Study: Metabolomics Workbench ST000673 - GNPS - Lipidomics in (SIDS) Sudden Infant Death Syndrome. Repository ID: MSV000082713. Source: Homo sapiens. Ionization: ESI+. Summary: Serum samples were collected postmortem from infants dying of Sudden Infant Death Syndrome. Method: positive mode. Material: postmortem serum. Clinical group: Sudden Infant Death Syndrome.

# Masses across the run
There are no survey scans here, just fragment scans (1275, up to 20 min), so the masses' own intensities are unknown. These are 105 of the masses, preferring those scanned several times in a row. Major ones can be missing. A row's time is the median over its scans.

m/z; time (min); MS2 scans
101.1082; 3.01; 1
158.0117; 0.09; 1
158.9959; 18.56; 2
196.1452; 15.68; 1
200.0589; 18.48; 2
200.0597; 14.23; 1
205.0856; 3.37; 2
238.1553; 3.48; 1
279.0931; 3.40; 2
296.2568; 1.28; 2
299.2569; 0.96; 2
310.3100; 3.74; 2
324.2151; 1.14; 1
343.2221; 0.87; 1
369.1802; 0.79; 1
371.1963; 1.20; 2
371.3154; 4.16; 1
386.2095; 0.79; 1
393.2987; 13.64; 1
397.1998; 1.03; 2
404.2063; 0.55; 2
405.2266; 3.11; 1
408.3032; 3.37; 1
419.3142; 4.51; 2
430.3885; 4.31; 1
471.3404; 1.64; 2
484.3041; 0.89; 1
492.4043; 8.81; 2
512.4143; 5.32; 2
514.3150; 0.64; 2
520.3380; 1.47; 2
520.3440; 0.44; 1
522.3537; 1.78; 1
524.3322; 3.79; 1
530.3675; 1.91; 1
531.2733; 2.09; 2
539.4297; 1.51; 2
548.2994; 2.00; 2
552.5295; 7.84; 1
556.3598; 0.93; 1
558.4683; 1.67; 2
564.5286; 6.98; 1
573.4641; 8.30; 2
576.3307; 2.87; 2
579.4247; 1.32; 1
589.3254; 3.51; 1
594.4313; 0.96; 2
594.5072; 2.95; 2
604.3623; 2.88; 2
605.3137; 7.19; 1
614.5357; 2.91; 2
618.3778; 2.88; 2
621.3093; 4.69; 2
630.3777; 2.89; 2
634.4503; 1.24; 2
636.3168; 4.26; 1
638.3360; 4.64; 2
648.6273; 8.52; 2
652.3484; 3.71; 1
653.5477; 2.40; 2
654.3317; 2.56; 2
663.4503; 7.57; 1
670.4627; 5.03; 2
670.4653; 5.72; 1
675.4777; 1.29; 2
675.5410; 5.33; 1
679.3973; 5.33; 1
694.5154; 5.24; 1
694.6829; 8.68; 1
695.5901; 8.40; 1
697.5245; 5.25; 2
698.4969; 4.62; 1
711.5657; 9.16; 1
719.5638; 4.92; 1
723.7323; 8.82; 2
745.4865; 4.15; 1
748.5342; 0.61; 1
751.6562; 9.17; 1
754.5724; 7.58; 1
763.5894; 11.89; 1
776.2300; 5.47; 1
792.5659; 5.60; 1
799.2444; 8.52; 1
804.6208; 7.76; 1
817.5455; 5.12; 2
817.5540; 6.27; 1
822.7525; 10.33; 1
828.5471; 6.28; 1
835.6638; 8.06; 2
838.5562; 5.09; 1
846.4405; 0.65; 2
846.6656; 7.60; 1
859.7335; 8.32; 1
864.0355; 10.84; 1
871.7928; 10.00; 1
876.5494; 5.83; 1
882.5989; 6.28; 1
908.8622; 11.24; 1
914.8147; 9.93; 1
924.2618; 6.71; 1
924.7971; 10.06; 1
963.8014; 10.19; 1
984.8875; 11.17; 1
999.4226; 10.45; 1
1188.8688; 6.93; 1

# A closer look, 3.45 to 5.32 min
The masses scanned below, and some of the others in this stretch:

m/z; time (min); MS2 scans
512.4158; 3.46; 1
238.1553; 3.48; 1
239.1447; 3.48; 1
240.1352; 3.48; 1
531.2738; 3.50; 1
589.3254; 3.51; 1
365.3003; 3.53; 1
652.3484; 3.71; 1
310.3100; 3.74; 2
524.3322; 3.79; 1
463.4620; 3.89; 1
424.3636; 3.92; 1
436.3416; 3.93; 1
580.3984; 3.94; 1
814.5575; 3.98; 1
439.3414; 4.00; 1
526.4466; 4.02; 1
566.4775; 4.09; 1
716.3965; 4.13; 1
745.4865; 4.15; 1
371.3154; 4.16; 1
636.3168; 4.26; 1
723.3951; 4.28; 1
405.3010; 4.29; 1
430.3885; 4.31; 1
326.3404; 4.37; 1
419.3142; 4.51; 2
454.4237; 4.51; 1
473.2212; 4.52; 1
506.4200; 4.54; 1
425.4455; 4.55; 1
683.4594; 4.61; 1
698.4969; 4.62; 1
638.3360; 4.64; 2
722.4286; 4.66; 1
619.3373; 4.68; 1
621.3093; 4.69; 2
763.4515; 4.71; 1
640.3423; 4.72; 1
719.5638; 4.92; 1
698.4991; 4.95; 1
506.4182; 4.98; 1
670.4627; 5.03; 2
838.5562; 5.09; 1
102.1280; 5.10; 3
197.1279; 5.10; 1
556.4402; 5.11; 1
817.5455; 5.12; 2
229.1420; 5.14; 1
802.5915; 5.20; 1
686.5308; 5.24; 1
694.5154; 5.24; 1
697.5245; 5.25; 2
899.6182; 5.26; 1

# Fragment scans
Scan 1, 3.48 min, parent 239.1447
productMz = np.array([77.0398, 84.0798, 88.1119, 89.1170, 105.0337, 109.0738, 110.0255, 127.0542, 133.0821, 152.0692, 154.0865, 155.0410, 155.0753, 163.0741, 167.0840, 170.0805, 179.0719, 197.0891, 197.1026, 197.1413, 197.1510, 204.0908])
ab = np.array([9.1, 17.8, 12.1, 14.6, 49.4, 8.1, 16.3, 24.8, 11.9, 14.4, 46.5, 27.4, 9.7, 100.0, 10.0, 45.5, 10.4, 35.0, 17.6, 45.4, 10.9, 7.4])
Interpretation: Small ions: 127.0542 C10H7+.

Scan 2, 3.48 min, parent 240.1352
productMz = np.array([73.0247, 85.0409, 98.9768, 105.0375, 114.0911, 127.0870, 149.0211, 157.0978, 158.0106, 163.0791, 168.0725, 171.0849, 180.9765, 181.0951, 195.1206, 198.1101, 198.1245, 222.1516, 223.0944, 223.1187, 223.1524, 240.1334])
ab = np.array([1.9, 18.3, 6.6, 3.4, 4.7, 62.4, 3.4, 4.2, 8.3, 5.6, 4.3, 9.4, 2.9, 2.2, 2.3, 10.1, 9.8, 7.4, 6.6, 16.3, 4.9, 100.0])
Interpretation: Mass differences fit C2H2O to 198.1245. Small ions: 127.0870 C6H11N2O+.

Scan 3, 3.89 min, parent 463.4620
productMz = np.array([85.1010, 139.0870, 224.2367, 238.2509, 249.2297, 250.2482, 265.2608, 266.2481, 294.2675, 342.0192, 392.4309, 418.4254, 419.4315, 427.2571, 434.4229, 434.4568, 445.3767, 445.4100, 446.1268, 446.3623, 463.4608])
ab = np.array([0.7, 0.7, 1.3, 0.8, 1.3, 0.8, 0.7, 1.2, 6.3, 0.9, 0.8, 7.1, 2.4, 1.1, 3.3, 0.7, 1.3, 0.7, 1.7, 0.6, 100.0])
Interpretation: Tentative formulas, best first: C30H59N2O+, score 0.14. Small ions: 139.0870 C7H11N2O+, 85.1010 C6H13+.

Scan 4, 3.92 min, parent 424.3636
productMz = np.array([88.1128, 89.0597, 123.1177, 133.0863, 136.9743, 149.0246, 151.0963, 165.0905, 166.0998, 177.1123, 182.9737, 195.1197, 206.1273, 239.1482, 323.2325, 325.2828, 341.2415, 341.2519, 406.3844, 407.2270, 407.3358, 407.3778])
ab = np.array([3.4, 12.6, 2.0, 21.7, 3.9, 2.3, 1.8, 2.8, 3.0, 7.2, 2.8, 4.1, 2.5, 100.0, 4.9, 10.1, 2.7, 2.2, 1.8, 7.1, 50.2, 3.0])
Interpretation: Small ions: 133.0863 C6H13O3+, 89.0597 C4H9O2+. Often a marker: 133.0863 (polyethylene glycol unit); isomers are possible.

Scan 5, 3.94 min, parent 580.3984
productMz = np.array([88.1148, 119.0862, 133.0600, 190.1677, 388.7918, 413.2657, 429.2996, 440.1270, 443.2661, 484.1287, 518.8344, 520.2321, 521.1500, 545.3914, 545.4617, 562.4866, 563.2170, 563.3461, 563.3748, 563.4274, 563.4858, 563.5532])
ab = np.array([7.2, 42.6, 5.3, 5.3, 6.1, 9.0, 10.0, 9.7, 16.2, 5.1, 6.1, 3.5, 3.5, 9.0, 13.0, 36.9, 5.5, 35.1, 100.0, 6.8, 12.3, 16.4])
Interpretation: Mass differences fit NH3 to 563.3748. Small ions: 119.0862 C9H11+.

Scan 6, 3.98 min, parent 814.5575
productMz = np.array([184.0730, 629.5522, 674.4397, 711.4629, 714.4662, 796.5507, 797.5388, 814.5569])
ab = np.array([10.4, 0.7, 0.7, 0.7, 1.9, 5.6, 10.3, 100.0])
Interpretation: Ion C44H81NO10P+, likely [M+H]+ of C44H80NO10P; structure open. Estimated probability 0.75. Likely class: Glycerophospholipids.

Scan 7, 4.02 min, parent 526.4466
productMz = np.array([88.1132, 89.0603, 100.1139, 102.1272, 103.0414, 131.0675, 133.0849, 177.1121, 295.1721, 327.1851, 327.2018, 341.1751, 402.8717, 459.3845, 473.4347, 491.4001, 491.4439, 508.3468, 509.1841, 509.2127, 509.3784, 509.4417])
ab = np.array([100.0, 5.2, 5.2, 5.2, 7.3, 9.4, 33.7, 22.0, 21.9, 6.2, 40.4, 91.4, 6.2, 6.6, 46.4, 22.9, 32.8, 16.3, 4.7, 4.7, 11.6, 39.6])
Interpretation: Small ions: 102.1272 C6H16N+, 89.0603 C4H9O2+.

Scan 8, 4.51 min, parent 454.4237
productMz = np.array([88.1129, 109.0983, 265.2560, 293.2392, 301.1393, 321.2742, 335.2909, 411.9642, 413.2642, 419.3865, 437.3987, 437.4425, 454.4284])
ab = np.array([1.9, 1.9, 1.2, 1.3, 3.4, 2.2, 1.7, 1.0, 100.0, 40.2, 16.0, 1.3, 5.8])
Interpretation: Fragment formulas: 437.3987 C28H53O3+, 419.3865 C28H51O2+. Ion C28H56NO3+, likely [M+NH4]+ of C28H52O3; structure open. Some main peaks are unassigned, so the spectrum may be mixed.

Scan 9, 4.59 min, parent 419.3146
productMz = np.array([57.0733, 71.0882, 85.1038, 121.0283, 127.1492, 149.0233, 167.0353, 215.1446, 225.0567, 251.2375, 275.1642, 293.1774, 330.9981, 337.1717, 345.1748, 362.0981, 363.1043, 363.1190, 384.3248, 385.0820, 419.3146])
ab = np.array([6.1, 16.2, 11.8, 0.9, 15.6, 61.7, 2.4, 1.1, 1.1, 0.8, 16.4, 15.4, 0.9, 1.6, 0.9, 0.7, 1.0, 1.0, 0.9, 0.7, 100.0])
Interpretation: Best ion formula, uncertain: C26H43O4+. This spectrum alone may not be enough to confirm it. Estimated probability 0.73.

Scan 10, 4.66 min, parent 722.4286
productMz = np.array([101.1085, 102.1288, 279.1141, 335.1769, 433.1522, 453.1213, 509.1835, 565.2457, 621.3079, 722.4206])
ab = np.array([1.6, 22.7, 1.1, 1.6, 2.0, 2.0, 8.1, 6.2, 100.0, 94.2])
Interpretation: Tentative formulas, best first: C35H64NO14+, score 0.18. Small ions: 102.1288 C6H16N+.

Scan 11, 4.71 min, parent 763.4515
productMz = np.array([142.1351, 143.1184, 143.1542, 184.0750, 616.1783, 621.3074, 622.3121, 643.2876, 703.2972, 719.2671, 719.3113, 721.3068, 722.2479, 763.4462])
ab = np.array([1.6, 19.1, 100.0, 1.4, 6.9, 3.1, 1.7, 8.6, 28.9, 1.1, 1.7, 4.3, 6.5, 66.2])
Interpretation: Small ions: 143.1542 C8H19N2+, 143.1184 C7H15N2O+.

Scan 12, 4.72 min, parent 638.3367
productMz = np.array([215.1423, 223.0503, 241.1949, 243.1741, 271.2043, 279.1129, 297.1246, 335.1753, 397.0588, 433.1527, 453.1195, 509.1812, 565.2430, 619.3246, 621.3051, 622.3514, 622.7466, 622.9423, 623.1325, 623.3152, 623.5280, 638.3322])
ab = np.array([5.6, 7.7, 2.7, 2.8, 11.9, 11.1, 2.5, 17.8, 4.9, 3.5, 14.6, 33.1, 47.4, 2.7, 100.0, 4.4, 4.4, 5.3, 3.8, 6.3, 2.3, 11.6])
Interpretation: Best ion formula, uncertain: C33H54NO7P2+. Another ion of the same compound would help confirm this.

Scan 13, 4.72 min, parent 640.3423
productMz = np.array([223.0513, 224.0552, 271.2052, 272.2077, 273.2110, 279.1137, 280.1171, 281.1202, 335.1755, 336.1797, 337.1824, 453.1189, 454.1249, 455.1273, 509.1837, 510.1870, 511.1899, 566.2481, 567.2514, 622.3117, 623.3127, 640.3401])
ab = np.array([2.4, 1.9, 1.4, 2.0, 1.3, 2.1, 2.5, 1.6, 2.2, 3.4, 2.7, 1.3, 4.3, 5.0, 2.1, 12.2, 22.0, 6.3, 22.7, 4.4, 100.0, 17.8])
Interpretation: Unknown.

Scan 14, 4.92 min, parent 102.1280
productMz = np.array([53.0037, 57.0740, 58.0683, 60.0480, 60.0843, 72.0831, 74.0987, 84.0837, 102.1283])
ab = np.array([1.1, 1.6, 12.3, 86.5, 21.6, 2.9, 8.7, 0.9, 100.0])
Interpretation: Best ion formula, uncertain: C6H16N+. Some main peaks are unassigned, so the spectrum may be mixed.

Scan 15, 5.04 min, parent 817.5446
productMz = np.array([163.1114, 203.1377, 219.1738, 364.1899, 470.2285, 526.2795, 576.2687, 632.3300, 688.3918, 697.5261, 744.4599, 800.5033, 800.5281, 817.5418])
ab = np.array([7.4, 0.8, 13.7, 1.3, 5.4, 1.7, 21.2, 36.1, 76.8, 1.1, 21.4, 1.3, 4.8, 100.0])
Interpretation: Best ion formula, uncertain: C48H73N4O7+. A better scan would help confirm this. Estimated probability 0.71.

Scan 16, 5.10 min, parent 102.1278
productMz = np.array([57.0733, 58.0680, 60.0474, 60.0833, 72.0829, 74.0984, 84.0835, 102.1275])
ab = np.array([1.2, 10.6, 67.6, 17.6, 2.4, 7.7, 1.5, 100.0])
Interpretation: Best ion formula, uncertain: C6H16N+.

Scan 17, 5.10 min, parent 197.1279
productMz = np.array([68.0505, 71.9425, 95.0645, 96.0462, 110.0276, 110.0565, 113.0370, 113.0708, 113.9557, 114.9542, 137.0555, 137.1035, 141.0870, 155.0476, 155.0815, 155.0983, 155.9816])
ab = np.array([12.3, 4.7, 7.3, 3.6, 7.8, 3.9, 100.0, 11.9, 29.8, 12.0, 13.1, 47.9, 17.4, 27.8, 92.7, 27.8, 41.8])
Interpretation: Mass differences fit C3H6 to 155.0815. Small ions: 113.0708 C5H9N2O+, 68.0505 C4H6N+.

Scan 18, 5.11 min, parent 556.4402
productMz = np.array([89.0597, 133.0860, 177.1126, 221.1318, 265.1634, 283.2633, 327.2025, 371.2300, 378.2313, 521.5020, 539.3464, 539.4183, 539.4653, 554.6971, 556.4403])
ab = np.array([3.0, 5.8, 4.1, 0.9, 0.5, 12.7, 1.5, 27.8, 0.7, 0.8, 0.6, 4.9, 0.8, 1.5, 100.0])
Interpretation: Tentatively Octaethylene glycol monododecyl ether, CCCCCCCCCCCCOCCOCCOCCOCCOCCOCCOCCOCCO or a related isomer (C28H58O9, [M+NH4]+). Estimated probability 0.51. Likely class: Organooxygen compounds.
Ranked candidates for C28H58O9 [M+NH4]+: Octaethylene glycol monododecyl ether, CCCCCCCCCCCCOCCOCCOCCOCCOCCOCCOCCOCCO, p=0.40 | not listed, p=0.60

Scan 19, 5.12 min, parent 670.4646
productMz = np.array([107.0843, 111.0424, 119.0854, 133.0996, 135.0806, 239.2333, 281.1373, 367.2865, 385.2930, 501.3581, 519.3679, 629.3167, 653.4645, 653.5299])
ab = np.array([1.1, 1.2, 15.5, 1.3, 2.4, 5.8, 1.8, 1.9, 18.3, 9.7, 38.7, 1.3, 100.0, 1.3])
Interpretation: Tentative formulas, best first: C40H64NO7+, score 0.22. Small ions: 119.0854 C9H11+.

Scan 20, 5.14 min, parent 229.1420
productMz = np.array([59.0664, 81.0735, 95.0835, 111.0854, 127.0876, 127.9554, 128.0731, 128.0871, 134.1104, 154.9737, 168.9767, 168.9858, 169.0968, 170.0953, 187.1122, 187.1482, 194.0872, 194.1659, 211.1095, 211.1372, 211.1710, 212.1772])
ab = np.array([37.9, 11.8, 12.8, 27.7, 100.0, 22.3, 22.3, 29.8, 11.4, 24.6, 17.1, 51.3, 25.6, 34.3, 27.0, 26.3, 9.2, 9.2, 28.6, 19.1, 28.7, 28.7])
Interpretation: Best ion formula, uncertain: C12H21O4+. This spectrum alone may not be enough to confirm it. Some main peaks are unassigned, so the spectrum may be mixed.

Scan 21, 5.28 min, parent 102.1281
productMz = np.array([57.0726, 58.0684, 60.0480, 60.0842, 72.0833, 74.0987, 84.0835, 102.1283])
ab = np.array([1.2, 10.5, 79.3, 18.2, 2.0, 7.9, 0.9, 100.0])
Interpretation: Best ion formula, uncertain: C6H16N+. Some main peaks are unassigned, so the spectrum may be mixed.

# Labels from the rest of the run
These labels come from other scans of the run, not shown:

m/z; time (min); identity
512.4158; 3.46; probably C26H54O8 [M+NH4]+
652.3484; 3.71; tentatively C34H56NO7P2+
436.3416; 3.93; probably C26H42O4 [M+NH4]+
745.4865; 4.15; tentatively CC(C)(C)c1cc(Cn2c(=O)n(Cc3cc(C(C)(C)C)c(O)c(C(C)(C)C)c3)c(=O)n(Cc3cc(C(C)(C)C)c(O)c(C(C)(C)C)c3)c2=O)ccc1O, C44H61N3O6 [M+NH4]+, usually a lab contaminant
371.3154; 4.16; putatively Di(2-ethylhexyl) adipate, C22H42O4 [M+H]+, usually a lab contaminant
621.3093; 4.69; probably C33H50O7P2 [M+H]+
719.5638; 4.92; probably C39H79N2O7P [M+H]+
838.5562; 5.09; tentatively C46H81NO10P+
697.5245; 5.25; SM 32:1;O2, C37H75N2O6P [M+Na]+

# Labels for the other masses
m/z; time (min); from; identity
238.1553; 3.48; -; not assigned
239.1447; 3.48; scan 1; not assigned
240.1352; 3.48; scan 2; not assigned
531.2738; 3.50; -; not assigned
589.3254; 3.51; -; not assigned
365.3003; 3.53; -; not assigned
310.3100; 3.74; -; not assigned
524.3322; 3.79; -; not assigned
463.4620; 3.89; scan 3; not assigned
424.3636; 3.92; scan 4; not assigned
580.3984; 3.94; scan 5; not assigned
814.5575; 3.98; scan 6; probably C44H80NO10P [M+H]+
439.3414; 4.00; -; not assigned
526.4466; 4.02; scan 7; not assigned
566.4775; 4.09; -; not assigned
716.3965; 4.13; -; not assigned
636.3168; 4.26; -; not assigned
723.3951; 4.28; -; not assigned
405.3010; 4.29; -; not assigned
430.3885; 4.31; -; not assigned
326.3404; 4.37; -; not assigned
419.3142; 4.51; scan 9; tentatively C26H43O4+
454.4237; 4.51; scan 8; probably C28H52O3 [M+NH4]+ (the spectrum may be mixed)
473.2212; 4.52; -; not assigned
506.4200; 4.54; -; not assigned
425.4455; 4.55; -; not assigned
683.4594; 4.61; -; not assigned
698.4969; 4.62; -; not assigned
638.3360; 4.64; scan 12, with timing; probably [M+NH4]+ of the molecule that gives 621.3093 (C33H50O7P2)
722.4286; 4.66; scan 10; not assigned
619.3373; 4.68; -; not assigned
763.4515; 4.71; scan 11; not assigned
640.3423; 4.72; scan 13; not assigned
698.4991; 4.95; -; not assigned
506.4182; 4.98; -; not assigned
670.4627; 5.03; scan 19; not assigned
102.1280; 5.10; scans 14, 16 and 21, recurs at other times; tentatively C6H16N+ (the spectrum may be mixed) (perhaps background, or a peak's tail)
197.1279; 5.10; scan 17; not assigned
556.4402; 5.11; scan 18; tentatively Octaethylene glycol monododecyl ether or an isomer, C28H58O9 [M+NH4]+, usually a lab contaminant
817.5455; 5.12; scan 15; tentatively C48H73N4O7+
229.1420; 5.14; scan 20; tentatively C12H21O4+ (the spectrum may be mixed)
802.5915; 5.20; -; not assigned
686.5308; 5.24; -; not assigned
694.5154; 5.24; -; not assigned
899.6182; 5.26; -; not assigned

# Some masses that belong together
- At 4.69 min, 2 masses probably come from one molecule, C33H50O7P2: 621.3093 [M+H]+ and 638.3360 [M+NH4]+.